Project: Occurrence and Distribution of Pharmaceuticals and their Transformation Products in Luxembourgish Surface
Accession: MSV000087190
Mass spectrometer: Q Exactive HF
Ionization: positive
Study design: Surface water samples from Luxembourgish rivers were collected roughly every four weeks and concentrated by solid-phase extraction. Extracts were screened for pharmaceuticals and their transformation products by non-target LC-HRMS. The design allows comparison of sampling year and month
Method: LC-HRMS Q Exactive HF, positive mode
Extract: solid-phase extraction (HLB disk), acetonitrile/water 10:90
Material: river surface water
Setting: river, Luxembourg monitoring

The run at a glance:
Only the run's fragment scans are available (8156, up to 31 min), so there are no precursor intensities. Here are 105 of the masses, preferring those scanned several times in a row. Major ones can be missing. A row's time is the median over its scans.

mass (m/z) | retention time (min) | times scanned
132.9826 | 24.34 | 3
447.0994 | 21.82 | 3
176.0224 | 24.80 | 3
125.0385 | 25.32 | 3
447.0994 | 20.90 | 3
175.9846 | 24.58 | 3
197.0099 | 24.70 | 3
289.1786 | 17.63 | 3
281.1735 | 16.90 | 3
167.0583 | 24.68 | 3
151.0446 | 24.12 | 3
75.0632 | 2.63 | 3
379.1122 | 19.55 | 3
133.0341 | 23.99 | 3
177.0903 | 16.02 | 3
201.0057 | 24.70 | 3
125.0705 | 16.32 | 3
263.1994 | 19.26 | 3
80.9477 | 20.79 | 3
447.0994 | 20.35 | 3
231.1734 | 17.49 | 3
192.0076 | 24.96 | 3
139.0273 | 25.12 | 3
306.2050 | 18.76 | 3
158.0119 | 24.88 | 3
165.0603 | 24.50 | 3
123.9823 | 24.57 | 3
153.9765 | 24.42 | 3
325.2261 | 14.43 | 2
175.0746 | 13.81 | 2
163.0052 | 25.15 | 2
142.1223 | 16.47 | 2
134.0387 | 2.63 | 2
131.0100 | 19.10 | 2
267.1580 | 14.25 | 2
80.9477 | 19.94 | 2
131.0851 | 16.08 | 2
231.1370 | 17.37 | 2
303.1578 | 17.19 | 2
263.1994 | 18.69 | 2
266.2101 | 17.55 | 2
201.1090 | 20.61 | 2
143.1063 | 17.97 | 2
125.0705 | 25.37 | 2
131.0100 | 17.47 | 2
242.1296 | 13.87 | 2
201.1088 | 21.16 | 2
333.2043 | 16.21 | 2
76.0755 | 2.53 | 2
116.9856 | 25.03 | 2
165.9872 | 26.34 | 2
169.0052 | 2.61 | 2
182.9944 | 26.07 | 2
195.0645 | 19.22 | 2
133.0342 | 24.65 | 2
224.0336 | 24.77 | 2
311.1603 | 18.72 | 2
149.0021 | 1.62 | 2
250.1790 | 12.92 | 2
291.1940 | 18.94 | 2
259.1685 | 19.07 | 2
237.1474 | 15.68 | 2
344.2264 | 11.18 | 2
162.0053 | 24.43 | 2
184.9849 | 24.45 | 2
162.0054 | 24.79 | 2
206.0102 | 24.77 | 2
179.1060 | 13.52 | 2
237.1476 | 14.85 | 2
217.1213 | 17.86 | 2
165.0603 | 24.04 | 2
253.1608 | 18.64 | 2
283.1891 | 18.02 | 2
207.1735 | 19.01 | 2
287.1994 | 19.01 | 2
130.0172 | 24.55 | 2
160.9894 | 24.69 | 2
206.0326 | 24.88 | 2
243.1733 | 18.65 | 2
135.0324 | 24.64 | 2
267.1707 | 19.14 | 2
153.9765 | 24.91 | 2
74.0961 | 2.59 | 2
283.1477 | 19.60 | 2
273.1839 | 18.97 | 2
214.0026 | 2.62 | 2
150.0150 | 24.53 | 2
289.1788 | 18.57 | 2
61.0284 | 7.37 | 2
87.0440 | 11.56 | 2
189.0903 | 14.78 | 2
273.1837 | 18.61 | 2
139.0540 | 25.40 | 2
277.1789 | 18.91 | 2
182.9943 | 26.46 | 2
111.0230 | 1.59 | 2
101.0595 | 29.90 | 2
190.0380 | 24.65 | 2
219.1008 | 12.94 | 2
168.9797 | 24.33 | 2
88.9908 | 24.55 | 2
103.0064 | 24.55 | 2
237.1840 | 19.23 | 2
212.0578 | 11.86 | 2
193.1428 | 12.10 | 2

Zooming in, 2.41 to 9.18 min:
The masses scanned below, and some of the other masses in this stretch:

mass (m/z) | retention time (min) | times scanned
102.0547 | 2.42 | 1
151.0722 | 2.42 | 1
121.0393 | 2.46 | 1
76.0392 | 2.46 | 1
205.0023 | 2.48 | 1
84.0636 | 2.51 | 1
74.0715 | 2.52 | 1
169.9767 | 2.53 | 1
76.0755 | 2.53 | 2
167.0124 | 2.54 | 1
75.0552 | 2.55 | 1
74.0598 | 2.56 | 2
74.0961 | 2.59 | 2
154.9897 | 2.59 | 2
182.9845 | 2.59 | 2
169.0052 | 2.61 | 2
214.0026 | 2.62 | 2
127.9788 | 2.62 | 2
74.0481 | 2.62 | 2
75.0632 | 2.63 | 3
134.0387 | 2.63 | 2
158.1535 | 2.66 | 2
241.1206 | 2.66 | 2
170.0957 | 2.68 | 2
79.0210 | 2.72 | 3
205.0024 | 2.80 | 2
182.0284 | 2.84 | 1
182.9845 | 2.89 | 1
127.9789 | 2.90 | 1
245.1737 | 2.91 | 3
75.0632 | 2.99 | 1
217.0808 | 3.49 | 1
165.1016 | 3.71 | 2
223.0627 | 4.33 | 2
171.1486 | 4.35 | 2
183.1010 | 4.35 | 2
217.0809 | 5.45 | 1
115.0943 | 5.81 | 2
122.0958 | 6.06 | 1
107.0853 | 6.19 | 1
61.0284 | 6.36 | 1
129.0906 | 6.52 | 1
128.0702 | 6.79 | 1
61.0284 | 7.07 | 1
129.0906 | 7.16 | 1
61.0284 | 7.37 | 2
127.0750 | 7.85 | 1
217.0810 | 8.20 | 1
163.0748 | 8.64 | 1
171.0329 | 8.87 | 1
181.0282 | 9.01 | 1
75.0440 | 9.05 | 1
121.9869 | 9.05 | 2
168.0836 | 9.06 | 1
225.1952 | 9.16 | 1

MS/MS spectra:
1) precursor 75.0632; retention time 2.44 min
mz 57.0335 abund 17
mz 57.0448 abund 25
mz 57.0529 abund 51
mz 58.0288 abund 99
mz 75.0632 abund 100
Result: C3H8NO+; most likely C3H7NO as [M+H]+. No structure assigned. What was isolated is the M+1 isotope of that ion.

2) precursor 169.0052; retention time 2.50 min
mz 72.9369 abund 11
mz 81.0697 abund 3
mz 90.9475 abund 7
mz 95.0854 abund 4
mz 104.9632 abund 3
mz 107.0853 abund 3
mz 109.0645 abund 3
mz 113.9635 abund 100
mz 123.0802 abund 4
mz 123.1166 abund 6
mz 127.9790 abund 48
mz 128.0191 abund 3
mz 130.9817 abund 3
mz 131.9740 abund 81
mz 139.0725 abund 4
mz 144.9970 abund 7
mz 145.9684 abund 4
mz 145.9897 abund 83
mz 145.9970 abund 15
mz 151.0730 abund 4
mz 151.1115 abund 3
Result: Reads as iron adduct ion (FeC5H9N2O+).

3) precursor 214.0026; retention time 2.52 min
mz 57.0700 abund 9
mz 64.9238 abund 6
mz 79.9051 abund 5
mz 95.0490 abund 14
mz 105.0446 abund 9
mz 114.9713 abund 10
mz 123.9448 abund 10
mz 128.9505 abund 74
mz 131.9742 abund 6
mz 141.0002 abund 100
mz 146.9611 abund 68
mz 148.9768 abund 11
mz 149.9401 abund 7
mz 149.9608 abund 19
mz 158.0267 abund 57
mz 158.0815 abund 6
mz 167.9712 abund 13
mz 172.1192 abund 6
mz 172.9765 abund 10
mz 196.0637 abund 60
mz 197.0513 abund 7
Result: Low-mass fragments fit 105.0446 C6H5N2+. No formula scored well. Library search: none.

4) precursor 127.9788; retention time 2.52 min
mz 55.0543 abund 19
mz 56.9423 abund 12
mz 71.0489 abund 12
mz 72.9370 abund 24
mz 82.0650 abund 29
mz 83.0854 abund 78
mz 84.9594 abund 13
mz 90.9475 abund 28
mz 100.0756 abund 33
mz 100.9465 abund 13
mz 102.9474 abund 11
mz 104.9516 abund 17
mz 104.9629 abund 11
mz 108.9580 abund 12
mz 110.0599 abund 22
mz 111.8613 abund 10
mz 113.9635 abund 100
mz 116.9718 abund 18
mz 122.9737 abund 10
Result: Reads as iron adduct ion (FeC3H6NO+).

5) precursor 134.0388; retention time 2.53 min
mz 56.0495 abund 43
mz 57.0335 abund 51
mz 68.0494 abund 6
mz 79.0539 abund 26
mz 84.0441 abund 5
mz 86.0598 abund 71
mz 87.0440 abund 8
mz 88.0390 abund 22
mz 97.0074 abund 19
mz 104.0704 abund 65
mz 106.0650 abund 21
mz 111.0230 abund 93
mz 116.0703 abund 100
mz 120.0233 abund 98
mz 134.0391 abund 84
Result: Low-mass fragments fit 87.0440 C4H7O2+, 57.0335 C3H5O+, 56.0495 C3H6N+. No formula scored well. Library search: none.

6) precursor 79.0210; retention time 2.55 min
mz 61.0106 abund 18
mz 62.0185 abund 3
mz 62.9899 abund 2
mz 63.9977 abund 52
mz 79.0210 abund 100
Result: Best structure, with high confidence: Dimethyl sulfoxide, C[S+](C)[O-] (C2H6OS, [M+H]+).
Ranked candidates for C2H6OS [M+H]+:
Dimethyl sulfoxide, C[S+](C)[O-] 0.90
something else 0.10
Assigned peaks:
79.0210 precursor
61.0106 C2H5S+

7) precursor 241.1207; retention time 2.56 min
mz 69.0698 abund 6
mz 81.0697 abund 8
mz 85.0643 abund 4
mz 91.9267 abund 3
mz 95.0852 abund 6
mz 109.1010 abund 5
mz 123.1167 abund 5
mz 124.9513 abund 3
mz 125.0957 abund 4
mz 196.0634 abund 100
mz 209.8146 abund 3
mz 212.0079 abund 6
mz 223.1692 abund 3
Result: Tentative composition C16H17O2+. A better scan would help confirm this. Much of the strong signal is not assigned to this ion.

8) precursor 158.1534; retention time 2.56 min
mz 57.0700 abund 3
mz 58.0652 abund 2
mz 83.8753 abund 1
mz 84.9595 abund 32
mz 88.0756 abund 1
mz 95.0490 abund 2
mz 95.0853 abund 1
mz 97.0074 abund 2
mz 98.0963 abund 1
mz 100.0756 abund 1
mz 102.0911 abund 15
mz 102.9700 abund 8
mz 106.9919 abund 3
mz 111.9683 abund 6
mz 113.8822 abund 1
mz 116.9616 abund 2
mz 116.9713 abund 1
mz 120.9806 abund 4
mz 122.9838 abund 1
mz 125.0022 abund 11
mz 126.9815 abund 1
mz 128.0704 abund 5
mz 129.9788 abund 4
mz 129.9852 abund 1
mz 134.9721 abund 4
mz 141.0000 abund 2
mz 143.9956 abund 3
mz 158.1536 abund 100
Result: Composition C9H20NO+; not identified further. A better scan would help confirm this.

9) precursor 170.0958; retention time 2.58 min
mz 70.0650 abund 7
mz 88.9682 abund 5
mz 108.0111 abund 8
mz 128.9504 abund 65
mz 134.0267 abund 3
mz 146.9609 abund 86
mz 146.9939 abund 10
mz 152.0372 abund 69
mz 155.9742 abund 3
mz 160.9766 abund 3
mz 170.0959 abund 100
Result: Composition C12H12N+; not identified further. A better scan would help confirm this. Much of the strong signal is not assigned to this ion.

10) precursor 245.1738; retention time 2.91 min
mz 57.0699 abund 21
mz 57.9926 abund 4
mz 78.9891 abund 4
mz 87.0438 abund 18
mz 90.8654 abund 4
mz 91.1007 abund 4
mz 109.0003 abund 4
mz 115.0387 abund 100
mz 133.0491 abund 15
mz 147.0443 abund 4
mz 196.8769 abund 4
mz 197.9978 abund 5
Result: C13H25O4+; most likely C13H24O4 as [M+H]+. No structure assigned. Class: Fatty Acyls.
Assigned peaks:
133.0491 C5H9O4+
115.0387 C5H7O3+
87.0438 C4H7O2+
57.0699 C4H9+

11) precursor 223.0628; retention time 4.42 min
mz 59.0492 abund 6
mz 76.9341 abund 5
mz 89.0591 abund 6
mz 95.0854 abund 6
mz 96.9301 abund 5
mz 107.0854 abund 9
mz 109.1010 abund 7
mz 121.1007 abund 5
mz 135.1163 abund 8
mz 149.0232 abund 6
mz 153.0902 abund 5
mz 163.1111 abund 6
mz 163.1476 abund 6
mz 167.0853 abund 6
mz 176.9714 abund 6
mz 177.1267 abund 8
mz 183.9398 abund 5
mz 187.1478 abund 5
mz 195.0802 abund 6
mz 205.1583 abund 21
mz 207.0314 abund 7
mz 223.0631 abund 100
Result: Low-mass fragments fit 107.0854 C8H11+, 95.0854 C7H11+, 89.0591 C4H9O2+, 59.0492 C3H7O+. Possible markers: 89.0591 (polyethylene glycol unit). No formula scored well. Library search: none.

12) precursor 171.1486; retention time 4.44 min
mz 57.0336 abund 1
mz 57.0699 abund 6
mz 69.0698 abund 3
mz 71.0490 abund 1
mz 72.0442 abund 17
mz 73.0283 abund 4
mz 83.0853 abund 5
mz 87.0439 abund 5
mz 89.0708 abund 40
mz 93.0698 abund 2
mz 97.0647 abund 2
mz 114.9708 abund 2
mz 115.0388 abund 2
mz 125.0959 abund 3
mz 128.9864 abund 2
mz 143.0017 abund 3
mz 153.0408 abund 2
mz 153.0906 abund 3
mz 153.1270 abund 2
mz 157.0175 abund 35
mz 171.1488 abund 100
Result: Tentatively 3-Cyclohexyl-1,1-dimethylurea, CN(C)C(=O)NC1CCCCC1 or a related isomer (C9H18N2O, [M+H]+).
Ranked candidates for C9H18N2O [M+H]+:
3-Cyclohexyl-1,1-dimethylurea, CN(C)C(=O)NC1CCCCC1 0.29
something else 0.71
Assigned peaks:
171.1488 precursor
125.0959 C8H13O+
89.0708 C3H9N2O+
83.0853 C6H11+
72.0442 C3H6NO+
69.0698 C5H9+
57.0699 C4H9+

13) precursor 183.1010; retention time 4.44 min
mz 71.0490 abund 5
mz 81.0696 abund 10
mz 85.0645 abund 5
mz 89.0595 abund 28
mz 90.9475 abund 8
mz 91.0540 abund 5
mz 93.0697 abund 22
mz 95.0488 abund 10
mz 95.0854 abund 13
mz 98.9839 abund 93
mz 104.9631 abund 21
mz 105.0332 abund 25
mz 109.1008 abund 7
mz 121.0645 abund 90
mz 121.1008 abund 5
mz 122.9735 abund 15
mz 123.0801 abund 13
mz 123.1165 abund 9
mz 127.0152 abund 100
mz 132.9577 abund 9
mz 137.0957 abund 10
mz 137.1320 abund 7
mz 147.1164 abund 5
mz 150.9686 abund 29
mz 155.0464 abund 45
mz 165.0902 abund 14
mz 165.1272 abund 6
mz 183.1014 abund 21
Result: C10H15O3+; most likely C10H14O3 as [M+H]+. No structure assigned. Much of the strong signal is not assigned to this ion.

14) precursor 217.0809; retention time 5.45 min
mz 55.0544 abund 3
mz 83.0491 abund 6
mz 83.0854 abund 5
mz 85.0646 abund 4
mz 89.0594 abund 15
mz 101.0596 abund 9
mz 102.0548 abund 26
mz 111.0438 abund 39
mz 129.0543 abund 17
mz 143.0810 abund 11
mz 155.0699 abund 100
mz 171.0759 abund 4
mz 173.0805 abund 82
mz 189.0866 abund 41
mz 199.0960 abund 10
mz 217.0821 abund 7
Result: C8H13N2O5+; most likely C8H12N2O5 as [M+H]+. No structure assigned.

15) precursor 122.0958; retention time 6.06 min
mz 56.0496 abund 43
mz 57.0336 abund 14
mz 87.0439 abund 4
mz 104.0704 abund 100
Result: Composition C8H12N+; not identified further.

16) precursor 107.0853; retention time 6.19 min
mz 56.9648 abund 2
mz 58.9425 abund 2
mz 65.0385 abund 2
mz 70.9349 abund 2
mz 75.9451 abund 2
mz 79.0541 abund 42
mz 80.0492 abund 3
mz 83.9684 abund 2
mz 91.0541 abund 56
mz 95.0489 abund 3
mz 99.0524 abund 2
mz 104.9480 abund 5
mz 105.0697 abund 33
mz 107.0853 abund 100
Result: Tentative composition C8H11+. The call may need more than this one scan.
Assigned peaks:
107.0853 precursor
91.0541 C7H7+
79.0541 C6H7+

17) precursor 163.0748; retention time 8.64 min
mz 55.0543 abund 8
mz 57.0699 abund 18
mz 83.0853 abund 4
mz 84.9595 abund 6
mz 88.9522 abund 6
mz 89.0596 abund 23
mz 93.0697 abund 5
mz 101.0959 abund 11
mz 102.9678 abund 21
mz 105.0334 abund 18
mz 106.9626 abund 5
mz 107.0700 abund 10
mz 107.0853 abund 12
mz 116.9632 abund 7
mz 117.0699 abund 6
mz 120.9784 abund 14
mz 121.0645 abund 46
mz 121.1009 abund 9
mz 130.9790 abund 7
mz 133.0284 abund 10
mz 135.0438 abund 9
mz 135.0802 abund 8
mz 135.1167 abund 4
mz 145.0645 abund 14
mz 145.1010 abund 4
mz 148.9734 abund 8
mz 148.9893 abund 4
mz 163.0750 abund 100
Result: Composition C10H11O2+; not identified further.

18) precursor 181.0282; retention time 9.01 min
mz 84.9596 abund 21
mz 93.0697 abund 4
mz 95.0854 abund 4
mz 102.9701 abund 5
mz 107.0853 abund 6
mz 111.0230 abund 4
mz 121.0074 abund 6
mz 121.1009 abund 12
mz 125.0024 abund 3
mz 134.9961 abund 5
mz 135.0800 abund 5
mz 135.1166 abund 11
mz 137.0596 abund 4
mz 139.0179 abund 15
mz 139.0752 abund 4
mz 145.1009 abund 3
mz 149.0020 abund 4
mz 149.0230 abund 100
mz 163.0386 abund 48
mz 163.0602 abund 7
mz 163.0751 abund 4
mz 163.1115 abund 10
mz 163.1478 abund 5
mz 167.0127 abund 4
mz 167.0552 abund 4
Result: Losses from the precursor: C2H2O to 139.0179. No formula scored well. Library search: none.

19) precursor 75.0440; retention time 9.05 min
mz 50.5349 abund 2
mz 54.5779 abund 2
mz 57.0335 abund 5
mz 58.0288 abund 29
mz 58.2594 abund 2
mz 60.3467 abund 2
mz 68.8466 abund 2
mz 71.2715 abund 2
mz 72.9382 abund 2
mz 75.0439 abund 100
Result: Composition C3H7O2+; not identified further.

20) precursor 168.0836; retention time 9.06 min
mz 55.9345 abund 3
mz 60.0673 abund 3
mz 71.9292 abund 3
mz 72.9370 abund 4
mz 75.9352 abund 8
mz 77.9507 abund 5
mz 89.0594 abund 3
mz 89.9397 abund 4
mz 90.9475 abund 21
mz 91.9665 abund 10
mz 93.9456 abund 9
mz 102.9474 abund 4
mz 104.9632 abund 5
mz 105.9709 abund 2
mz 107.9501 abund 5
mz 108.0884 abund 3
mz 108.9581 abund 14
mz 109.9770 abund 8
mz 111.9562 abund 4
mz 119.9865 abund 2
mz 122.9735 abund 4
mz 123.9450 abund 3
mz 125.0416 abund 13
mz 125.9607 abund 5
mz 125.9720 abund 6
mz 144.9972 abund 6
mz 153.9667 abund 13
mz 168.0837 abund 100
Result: Tentative composition C9H14NS+. A better scan would help confirm this.

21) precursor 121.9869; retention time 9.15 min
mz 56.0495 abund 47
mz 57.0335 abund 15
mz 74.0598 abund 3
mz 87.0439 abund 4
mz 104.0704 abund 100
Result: No formula scored well. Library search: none.

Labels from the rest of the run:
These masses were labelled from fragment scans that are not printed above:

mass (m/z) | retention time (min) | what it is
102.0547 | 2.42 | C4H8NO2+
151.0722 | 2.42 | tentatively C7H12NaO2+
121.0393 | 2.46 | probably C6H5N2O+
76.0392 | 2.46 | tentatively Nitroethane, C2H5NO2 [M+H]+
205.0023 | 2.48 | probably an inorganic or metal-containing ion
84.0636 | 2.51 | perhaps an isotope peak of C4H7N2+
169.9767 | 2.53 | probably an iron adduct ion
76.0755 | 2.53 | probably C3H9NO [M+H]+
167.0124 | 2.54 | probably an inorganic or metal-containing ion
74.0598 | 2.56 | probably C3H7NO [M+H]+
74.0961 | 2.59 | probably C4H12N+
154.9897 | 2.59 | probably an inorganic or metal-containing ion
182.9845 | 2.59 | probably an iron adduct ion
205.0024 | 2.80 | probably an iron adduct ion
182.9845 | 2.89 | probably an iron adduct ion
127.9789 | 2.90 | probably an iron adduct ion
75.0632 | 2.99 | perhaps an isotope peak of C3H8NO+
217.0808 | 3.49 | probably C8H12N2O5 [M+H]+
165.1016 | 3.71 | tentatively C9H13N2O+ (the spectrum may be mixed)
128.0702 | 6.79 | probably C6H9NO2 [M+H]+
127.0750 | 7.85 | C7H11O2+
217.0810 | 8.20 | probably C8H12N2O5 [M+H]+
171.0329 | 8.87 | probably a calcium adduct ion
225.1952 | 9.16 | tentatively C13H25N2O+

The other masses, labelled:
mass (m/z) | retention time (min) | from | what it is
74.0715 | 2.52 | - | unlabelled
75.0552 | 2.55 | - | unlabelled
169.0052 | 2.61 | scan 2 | probably an iron adduct ion
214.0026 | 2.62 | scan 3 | unlabelled
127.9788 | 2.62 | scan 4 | probably an iron adduct ion
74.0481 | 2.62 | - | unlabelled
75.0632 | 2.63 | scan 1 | perhaps an isotope peak of C3H8NO+
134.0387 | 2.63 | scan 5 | unlabelled
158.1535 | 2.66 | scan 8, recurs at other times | probably C9H20NO+ (perhaps background, or a peak's tail)
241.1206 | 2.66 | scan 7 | tentatively C16H17O2+ (the spectrum may be mixed)
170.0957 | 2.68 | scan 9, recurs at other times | probably C12H12N+ (the spectrum may be mixed) (perhaps background, or a peak's tail)
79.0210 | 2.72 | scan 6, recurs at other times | Dimethyl sulfoxide, C2H6OS [M+H]+, usually a lab contaminant (perhaps background, or a peak's tail)
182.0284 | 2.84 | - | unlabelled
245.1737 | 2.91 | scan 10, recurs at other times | probably C13H24O4 [M+H]+ (perhaps background, or a peak's tail)
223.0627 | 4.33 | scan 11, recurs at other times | unlabelled (perhaps background, or a peak's tail)
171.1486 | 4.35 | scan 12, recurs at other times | tentatively 3-Cyclohexyl-1,1-dimethylurea or an isomer, C9H18N2O [M+H]+ (perhaps background, or a peak's tail)
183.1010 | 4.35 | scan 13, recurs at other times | probably C10H14O3 [M+H]+ (the spectrum may be mixed) (perhaps background, or a peak's tail)
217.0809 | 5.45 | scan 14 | probably C8H12N2O5 [M+H]+
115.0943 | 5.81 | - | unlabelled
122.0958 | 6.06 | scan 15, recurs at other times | probably C8H12N+ (perhaps background, or a peak's tail)
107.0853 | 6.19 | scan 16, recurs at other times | tentatively C8H11+ (perhaps background, or a peak's tail)
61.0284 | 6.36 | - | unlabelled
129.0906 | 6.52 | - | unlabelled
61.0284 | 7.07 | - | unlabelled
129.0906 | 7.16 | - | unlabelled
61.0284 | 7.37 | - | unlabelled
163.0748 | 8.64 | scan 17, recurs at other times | probably C10H11O2+ (perhaps background, or a peak's tail)
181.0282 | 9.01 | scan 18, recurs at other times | unlabelled (perhaps background, or a peak's tail)
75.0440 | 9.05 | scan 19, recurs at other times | probably C3H7O2+ (perhaps background, or a peak's tail)
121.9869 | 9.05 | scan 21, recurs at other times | unlabelled (perhaps background, or a peak's tail)
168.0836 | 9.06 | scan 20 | tentatively C9H14NS+